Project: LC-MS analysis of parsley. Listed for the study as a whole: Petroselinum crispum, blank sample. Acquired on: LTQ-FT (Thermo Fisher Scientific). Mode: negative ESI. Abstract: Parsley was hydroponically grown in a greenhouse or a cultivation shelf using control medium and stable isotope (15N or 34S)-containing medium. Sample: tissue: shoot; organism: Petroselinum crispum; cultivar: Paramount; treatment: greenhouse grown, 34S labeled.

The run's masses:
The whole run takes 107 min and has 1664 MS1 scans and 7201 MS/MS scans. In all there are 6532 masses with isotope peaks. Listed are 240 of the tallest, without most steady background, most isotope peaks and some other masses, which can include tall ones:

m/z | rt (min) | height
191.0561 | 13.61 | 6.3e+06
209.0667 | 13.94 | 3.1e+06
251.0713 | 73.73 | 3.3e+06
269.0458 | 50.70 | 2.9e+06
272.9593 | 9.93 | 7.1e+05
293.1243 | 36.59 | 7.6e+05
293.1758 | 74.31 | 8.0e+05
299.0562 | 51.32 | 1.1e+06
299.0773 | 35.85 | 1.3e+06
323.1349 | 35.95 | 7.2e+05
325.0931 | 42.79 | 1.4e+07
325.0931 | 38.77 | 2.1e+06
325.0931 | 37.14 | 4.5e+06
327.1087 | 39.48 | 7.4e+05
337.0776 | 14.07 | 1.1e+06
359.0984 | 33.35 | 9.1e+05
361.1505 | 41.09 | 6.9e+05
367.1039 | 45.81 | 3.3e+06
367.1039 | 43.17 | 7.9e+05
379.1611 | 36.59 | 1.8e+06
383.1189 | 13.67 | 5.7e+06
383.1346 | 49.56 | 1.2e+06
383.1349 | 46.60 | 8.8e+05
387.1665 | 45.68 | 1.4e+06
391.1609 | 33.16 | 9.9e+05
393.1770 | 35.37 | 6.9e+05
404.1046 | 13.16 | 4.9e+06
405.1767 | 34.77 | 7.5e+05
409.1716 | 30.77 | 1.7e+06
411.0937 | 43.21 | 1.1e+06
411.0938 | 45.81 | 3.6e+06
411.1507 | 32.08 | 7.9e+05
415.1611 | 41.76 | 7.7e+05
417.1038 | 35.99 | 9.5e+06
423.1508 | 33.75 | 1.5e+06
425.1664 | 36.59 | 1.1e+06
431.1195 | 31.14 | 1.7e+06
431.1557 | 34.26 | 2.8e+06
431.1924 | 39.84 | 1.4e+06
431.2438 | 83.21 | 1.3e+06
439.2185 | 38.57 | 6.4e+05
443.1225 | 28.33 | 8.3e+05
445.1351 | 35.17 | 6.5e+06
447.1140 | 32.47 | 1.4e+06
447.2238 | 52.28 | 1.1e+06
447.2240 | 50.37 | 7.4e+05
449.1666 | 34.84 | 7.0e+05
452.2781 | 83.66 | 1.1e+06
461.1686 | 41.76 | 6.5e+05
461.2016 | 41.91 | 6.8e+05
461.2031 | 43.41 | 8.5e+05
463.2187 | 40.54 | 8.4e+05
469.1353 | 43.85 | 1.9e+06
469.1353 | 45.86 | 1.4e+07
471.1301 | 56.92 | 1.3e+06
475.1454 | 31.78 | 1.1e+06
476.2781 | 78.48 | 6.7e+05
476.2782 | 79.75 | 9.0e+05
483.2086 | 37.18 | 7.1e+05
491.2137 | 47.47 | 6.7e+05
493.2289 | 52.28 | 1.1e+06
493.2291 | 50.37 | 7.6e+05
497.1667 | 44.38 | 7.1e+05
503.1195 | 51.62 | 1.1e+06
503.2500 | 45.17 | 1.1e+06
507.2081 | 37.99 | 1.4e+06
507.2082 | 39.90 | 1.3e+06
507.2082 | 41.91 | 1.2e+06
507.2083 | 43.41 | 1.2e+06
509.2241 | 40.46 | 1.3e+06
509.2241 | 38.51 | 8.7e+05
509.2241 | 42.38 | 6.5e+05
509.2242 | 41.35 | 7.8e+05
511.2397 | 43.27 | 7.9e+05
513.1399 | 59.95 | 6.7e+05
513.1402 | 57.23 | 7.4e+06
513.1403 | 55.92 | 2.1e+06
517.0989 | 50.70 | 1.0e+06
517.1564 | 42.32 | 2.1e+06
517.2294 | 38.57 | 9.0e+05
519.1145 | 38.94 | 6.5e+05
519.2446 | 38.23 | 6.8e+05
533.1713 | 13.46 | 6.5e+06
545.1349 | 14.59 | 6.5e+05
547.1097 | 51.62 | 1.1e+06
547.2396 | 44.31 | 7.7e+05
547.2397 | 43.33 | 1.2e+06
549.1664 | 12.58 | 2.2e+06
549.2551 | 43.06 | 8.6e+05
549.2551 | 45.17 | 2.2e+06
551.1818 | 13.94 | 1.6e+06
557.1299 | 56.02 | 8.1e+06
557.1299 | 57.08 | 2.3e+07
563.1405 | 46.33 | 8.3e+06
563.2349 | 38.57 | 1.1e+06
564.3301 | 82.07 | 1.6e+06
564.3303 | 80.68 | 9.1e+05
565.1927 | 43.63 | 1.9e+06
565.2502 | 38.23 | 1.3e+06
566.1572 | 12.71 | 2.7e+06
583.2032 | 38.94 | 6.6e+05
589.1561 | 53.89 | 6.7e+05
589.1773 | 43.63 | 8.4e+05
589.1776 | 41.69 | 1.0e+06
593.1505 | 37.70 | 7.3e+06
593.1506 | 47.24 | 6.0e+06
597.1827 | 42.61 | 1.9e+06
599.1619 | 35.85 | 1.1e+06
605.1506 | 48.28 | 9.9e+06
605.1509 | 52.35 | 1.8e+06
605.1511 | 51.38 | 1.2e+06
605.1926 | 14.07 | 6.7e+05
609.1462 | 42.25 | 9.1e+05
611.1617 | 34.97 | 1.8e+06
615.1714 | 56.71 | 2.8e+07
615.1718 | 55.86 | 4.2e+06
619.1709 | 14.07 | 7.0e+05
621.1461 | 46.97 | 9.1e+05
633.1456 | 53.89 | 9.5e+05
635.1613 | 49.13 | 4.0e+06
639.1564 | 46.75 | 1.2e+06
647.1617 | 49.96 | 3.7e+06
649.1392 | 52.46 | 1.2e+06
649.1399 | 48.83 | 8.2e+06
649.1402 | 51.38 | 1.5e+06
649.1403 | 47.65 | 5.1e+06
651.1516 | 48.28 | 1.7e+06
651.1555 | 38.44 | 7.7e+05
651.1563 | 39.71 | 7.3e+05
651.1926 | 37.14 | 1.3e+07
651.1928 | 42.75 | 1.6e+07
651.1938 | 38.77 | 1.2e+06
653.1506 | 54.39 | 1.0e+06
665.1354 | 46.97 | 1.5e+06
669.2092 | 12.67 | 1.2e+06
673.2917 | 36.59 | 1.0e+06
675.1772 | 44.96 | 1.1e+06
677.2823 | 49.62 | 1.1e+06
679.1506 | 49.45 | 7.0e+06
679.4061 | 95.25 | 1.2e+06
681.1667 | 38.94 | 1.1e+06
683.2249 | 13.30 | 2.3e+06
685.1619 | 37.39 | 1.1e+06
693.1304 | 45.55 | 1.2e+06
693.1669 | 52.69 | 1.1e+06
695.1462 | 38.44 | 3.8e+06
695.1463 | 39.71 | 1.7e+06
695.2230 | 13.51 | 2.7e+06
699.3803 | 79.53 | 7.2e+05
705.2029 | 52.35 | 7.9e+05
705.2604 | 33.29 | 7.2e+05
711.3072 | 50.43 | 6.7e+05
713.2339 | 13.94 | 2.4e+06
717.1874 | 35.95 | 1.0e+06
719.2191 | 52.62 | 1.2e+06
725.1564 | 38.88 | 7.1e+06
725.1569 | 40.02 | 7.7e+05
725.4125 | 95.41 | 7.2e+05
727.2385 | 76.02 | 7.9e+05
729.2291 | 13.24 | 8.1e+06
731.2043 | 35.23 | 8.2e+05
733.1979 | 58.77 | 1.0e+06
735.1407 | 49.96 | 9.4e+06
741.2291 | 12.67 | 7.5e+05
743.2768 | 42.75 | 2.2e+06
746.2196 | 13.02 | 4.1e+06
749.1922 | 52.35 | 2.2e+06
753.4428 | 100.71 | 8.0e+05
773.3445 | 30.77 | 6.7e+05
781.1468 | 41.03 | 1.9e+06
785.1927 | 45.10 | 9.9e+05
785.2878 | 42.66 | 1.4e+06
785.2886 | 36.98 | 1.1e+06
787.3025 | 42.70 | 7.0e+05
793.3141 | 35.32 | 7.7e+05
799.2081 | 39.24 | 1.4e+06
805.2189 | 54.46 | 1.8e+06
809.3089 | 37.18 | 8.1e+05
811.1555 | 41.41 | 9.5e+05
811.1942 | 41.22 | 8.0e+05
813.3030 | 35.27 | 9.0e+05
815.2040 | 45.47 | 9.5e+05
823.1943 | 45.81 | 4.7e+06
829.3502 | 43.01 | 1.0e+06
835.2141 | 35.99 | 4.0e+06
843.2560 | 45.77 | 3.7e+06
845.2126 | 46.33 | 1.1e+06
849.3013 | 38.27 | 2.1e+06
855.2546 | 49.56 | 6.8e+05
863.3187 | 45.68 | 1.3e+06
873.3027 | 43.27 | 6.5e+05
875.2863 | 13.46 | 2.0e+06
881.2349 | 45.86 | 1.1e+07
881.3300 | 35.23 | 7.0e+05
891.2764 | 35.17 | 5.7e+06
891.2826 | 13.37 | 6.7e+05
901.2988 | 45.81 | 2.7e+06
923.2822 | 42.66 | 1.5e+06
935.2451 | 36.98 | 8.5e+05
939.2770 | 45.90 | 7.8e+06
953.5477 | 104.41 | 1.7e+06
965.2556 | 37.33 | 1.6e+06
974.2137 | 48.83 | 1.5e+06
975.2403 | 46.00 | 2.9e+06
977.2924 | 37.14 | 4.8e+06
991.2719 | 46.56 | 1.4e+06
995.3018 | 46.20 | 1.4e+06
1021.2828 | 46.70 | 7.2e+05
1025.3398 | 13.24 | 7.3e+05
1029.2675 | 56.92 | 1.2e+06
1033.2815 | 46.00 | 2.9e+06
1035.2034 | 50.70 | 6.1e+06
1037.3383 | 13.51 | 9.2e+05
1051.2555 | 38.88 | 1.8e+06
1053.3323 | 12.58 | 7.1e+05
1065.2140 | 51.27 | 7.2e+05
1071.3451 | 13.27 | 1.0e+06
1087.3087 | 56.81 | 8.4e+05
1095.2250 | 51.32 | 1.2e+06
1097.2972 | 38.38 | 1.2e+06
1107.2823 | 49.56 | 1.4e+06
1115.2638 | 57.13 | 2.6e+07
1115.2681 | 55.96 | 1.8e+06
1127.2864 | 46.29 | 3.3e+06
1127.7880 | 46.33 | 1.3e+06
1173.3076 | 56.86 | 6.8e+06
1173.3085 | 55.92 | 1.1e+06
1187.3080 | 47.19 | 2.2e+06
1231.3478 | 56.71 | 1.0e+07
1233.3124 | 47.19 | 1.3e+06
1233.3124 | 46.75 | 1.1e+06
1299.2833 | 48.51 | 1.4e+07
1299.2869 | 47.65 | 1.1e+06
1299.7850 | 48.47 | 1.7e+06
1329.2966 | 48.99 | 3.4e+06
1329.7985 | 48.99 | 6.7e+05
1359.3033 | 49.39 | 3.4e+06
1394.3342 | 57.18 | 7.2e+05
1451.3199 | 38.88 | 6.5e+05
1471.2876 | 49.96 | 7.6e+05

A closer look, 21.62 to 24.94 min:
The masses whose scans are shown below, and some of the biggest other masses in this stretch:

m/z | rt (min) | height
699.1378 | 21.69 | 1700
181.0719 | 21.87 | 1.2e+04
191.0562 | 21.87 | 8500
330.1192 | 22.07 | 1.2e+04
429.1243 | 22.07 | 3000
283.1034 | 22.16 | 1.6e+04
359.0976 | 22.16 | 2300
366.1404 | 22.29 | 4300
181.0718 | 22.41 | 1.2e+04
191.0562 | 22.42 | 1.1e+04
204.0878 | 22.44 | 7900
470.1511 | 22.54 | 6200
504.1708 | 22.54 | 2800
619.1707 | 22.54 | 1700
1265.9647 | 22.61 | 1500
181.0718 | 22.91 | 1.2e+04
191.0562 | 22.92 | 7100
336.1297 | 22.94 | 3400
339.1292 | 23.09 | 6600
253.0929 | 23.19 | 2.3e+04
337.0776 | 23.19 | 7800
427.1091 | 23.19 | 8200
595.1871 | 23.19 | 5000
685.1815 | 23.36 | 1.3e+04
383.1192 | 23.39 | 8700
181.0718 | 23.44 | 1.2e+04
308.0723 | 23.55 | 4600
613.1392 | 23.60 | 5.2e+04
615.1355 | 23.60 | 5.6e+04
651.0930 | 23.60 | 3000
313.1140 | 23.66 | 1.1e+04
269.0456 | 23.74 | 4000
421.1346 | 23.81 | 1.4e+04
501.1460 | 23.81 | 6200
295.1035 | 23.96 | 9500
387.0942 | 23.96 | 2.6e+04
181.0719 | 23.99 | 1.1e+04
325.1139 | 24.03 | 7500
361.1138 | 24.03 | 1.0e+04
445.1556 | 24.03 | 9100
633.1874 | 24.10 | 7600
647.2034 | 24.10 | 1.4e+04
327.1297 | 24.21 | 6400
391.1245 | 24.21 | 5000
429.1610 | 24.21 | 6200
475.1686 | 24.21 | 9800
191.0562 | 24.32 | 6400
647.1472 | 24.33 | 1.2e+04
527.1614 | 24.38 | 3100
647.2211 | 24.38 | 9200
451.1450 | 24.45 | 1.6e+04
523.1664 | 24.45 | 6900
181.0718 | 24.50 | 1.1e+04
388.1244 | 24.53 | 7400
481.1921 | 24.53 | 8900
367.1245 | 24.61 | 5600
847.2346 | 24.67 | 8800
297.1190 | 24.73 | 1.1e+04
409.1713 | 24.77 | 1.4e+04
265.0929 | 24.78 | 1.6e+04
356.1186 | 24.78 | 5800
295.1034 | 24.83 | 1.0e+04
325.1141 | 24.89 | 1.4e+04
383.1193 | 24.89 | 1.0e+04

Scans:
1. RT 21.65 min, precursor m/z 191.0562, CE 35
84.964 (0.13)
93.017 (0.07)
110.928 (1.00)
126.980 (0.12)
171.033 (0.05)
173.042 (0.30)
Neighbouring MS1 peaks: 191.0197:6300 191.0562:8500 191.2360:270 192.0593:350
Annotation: Ion formula probably C7H11O6-. Some main peaks are unassigned, so the spectrum may be mixed.

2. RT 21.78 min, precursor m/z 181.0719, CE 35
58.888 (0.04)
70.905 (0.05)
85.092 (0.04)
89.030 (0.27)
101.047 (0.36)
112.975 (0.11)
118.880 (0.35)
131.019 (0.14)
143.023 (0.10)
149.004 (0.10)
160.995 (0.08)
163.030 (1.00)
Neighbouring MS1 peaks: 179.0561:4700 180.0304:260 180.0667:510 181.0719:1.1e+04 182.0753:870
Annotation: Ion formula probably C6H13O6-. This scan alone may not settle the call. Some main peaks are unassigned, so the spectrum may be mixed.

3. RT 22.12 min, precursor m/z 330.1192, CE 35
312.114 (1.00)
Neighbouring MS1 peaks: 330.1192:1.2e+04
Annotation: Ion formula probably C14H20NO8-. Some main peaks are unassigned, so the spectrum may be mixed.

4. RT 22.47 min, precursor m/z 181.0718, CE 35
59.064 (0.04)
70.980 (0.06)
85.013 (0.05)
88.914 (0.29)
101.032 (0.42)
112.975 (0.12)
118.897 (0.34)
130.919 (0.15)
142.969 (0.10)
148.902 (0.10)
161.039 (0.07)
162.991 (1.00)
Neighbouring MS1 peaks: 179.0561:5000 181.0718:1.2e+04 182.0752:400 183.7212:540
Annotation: Ion formula probably C6H13O6-. Some main peaks are unassigned, so the spectrum may be mixed.

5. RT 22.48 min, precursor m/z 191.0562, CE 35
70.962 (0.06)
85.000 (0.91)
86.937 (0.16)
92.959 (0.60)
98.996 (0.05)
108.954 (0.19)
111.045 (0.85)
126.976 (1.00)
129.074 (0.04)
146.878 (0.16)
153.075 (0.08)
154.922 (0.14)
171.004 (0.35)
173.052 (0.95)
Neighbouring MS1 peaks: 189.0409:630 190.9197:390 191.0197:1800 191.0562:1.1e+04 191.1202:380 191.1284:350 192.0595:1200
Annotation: Ion formula probably C7H11O6-. Some main peaks are unassigned, so the spectrum may be mixed.

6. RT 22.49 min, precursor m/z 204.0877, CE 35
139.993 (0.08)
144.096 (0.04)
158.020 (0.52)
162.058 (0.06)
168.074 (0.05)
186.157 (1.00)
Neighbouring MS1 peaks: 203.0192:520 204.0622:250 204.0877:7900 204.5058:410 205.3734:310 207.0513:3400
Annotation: Ion formula probably C8H14NO5-. This scan alone may not settle the call. Some main peaks are unassigned, so the spectrum may be mixed.

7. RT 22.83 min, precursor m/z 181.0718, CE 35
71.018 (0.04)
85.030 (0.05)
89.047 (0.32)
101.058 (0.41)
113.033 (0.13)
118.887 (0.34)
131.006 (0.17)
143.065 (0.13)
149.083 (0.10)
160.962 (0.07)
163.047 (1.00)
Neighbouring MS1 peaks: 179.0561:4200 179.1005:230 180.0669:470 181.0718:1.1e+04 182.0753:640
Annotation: Ion formula probably C6H13O6-. Some main peaks are unassigned, so the spectrum may be mixed.

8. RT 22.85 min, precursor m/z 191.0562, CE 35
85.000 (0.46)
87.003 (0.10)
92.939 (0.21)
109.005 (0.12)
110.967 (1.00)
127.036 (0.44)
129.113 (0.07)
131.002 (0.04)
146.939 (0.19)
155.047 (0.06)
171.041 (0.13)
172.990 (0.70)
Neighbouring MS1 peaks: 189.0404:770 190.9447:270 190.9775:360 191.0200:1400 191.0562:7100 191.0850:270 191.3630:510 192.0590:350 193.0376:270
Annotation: Ion formula probably C7H11O6-. This scan alone may not settle the call. Some main peaks are unassigned, so the spectrum may be mixed.

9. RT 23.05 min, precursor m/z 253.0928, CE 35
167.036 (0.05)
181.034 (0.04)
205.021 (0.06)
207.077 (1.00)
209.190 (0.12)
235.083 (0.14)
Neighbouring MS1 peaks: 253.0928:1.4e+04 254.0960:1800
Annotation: Ion formula probably C9H17O8-. Some main peaks are unassigned, so the spectrum may be mixed.

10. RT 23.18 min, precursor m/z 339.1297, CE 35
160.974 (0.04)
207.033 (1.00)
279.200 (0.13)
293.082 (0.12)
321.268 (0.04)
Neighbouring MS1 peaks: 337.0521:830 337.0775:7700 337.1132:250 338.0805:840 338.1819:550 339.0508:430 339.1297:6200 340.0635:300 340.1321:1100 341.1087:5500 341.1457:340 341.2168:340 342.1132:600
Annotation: Ion formula probably C13H23O10-. This scan alone may not settle the call. Some main peaks are unassigned, so the spectrum may be mixed.

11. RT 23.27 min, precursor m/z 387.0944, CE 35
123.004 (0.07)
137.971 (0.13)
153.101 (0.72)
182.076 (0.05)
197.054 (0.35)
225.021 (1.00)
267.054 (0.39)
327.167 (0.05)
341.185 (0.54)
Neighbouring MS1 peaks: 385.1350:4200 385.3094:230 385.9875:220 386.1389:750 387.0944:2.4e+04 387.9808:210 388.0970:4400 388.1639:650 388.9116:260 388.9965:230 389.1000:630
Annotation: Ion formula probably C16H19O11-. This scan alone may not settle the call. Some main peaks are unassigned, so the spectrum may be mixed.

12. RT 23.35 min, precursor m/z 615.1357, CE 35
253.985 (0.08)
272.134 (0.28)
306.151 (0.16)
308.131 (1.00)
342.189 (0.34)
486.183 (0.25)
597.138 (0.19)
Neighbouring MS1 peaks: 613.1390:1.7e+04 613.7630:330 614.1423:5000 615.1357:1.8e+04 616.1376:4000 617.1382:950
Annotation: Tentatively CMP-N-acetyl-beta-neuraminate, CC(=O)NC1C(O)CC(OP(=O)(O)OCC2OC(n3ccc(N)nc3=O)C(O)C2O)(C(=O)O)OC1C(O)C(O)CO (C20H31N4O16P, [M-H]-). The selected precursor is its M+2 isotope peak.

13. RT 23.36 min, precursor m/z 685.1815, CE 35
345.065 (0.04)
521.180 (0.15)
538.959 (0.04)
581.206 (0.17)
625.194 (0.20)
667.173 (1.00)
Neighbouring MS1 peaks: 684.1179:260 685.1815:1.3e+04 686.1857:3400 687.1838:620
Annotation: Precursor loses H2O to 667.173. Formula candidates: C29H35FN2O14P- 0.64. If right, neutral C29H36FN2O14P, [M-H]-. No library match.

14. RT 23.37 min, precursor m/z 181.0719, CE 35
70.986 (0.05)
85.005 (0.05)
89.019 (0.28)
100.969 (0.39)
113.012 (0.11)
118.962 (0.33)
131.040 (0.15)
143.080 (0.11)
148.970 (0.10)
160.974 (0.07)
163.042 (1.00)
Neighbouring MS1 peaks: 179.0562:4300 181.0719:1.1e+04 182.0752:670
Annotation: Ion formula probably C6H13O6-. Some main peaks are unassigned, so the spectrum may be mixed.

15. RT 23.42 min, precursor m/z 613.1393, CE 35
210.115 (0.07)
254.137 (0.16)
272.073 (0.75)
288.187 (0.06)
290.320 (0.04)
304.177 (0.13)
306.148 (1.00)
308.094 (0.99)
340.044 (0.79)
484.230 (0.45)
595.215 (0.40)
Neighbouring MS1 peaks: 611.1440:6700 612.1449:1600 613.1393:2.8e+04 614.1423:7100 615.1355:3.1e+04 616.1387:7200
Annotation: [M-H]- of C20H31N4O16P, probably CMP-N-acetyl-beta-neuraminate, CC(=O)NC1C(O)CC(OP(=O)(O)OCC2OC(n3ccc(N)nc3=O)C(O)C2O)(C(=O)O)OC1C(O)C(O)CO. Class: Pyrimidine nucleotides.
Structure candidates for C20H31N4O16P [M-H]-, most likely first: CMP-N-acetyl-beta-neuraminate, CC(=O)NC1C(O)CC(OP(=O)(O)OCC2OC(n3ccc(N)nc3=O)C(O)C2O)(C(=O)O)OC1C(O)C(O)CO: 0.79 | something else: 0.21
Peaks: 254.137 = C8H20N3O6- | 304.177 = C14H26NO6- | 306.148 = C13H25NO5P- | 308.094 = C6H18N3O11-

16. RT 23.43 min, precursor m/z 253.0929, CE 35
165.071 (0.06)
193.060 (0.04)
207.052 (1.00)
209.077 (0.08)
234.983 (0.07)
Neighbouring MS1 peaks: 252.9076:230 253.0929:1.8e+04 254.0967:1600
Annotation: Ion formula probably C9H17O8-.

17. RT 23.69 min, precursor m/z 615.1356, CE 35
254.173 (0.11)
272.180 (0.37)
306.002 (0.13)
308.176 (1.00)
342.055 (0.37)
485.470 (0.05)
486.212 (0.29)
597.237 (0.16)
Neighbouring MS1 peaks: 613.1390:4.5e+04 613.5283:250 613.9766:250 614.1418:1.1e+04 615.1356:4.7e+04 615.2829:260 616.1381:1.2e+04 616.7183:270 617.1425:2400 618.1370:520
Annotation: Ion formula probably C20H30N4O16P-. The selected precursor is its M+2 isotope peak.

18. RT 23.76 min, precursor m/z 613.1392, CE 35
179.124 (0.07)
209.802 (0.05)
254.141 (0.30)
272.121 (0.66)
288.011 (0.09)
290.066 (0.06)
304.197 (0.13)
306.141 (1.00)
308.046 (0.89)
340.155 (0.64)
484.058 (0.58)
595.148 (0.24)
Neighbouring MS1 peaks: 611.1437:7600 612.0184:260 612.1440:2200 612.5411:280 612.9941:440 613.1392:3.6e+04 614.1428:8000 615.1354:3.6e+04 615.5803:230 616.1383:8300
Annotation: Ion formula probably C20H30N4O16P-. This scan alone may not settle the call.
Peaks: 288.011 = C8H6N3O9-

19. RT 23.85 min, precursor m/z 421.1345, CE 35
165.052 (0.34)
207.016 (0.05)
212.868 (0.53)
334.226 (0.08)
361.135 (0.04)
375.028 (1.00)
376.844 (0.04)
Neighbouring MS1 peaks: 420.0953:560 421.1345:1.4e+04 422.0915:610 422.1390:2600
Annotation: Ion formula probably C17H25O12-. This scan alone may not settle the call. Some main peaks are unassigned, so the spectrum may be mixed.

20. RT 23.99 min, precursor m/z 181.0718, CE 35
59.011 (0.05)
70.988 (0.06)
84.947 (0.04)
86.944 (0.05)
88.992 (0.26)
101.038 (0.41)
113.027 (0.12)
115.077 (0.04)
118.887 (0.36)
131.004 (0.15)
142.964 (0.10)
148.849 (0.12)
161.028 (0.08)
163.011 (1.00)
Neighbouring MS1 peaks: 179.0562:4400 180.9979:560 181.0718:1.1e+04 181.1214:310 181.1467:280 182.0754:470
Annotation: Ion formula probably C6H13O6-. Some main peaks are unassigned, so the spectrum may be mixed.

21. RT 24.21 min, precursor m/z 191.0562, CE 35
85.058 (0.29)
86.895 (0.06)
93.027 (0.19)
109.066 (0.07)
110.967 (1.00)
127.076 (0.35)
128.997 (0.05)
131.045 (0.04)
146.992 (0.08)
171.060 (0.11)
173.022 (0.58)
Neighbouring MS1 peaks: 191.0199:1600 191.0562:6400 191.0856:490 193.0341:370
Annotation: Ion formula probably C7H11O6-. This scan alone may not settle the call. Some main peaks are unassigned, so the spectrum may be mixed.

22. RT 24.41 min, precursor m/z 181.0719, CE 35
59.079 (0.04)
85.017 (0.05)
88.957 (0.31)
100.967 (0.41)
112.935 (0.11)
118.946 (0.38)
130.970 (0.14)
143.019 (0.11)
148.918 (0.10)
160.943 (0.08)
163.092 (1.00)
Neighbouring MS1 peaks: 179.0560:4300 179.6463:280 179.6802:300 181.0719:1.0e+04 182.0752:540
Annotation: Ion formula probably C6H13O6-. Some main peaks are unassigned, so the spectrum may be mixed.

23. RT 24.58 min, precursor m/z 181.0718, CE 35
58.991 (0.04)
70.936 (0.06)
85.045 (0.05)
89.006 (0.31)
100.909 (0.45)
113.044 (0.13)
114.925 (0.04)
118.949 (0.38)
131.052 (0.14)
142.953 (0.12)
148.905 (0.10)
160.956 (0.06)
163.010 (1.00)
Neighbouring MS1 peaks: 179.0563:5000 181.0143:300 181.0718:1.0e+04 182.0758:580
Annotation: Ion formula probably C6H13O6-. Some main peaks are unassigned, so the spectrum may be mixed.

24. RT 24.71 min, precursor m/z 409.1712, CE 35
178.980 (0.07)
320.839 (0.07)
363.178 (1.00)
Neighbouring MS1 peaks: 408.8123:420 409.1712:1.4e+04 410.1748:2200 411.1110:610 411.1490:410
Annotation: Ion formula probably C17H29O11-. This scan alone may not settle the call. Some main peaks are unassigned, so the spectrum may be mixed.

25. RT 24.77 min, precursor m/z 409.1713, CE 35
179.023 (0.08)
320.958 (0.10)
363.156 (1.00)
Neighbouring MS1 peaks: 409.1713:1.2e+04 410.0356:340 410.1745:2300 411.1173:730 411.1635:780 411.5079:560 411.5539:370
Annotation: Ion formula probably C17H29O11-. This scan alone may not settle the call. Some main peaks are unassigned, so the spectrum may be mixed.

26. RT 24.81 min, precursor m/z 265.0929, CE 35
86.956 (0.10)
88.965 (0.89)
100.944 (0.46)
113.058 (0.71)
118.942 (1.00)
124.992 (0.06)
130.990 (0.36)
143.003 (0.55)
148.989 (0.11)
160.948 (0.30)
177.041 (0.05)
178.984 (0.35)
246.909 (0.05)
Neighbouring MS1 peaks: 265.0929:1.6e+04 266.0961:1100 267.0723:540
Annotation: Ion formula probably C10H17O8-. This ion alone may not settle the call. Some main peaks are unassigned, so the spectrum may be mixed.

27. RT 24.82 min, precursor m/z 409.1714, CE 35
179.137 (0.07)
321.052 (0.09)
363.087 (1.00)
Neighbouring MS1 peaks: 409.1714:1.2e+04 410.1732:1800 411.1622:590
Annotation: Ion formula C17H29O11-; adduct and structure open. This scan alone may not settle the call. Some main peaks are unassigned, so the spectrum may be mixed.

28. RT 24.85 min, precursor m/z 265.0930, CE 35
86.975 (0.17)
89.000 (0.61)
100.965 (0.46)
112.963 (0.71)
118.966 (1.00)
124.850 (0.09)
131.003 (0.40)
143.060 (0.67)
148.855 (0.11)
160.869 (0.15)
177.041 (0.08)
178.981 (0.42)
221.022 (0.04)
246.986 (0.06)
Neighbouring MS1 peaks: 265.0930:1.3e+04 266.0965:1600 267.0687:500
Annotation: Ion formula probably C10H17O8-. This ion alone may not settle the call. Some main peaks are unassigned, so the spectrum may be mixed.

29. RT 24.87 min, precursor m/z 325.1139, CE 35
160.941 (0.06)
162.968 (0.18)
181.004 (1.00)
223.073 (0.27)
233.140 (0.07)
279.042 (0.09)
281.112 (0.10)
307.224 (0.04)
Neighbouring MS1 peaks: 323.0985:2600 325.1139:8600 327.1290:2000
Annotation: Ion formula probably C12H21O10-. This scan alone may not settle the call. Some main peaks are unassigned, so the spectrum may be mixed.

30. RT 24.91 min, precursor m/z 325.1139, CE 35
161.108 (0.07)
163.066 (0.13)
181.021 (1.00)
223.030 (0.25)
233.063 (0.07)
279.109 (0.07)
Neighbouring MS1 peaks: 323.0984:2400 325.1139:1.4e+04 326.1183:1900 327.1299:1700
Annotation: Ion formula probably C12H21O10-. This scan alone may not settle the call.

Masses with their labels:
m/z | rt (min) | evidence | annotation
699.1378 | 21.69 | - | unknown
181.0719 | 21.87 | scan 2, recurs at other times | tentatively C6H13O6- (the spectrum may be mixed) (perhaps background, or a peak's tail)
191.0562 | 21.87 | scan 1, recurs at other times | tentatively C7H11O6- (the spectrum may be mixed) (perhaps background, or a peak's tail)
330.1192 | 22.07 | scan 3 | tentatively C14H20NO8- (the spectrum may be mixed)
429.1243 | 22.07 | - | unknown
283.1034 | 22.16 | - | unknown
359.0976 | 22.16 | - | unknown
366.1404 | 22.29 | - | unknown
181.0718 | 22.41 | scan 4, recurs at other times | tentatively C6H13O6- (the spectrum may be mixed) (perhaps background, or a peak's tail)
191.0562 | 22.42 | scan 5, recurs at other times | tentatively C7H11O6- (the spectrum may be mixed) (perhaps background, or a peak's tail)
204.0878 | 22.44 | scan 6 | tentatively C8H14NO5- (the spectrum may be mixed)
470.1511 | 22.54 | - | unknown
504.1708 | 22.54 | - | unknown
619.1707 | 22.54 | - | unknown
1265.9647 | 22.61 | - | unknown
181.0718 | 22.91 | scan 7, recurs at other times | tentatively C6H13O6- (the spectrum may be mixed) (perhaps background, or a peak's tail)
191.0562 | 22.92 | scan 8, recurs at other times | tentatively C7H11O6- (the spectrum may be mixed) (perhaps background, or a peak's tail)
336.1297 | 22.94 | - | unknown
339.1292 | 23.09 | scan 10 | tentatively C13H23O10- (the spectrum may be mixed)
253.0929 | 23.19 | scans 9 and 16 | tentatively C9H17O8- (the spectrum may be mixed)
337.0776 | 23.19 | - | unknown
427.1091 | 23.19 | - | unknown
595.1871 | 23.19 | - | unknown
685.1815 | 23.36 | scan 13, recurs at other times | unknown (perhaps background, or a peak's tail)
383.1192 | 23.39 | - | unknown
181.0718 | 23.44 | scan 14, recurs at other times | tentatively C6H13O6- (the spectrum may be mixed) (perhaps background, or a peak's tail)
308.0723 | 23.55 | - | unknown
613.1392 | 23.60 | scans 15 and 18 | likely CMP-N-acetyl-beta-neuraminate, C20H31N4O16P [M-H]-
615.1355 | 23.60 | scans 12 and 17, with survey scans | probably an isotope peak of 613.1392
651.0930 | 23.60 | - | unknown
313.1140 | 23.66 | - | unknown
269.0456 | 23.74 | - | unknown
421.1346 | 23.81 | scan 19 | tentatively C17H25O12- (the spectrum may be mixed)
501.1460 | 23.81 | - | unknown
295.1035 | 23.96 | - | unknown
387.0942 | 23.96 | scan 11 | tentatively C16H19O11- (the spectrum may be mixed)
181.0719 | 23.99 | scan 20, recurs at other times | tentatively C6H13O6- (the spectrum may be mixed) (perhaps background, or a peak's tail)
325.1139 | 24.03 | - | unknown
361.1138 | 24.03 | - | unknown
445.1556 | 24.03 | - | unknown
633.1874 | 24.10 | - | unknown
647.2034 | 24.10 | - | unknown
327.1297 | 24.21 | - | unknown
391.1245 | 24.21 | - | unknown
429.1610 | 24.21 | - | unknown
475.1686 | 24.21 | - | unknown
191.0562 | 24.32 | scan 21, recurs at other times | tentatively C7H11O6- (the spectrum may be mixed) (perhaps background, or a peak's tail)
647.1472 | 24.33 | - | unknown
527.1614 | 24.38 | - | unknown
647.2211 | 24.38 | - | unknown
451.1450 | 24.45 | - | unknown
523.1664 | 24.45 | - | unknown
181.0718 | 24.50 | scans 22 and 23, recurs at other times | tentatively C6H13O6- (the spectrum may be mixed) (perhaps background, or a peak's tail)
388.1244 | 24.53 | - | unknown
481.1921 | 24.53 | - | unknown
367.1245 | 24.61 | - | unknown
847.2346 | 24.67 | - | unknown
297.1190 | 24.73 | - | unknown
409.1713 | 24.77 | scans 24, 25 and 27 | tentatively C17H29O11- (the spectrum may be mixed)
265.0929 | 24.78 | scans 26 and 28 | tentatively C10H17O8- (the spectrum may be mixed)
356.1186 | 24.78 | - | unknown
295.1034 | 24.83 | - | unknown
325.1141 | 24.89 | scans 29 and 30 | tentatively C12H21O10- (the spectrum may be mixed)
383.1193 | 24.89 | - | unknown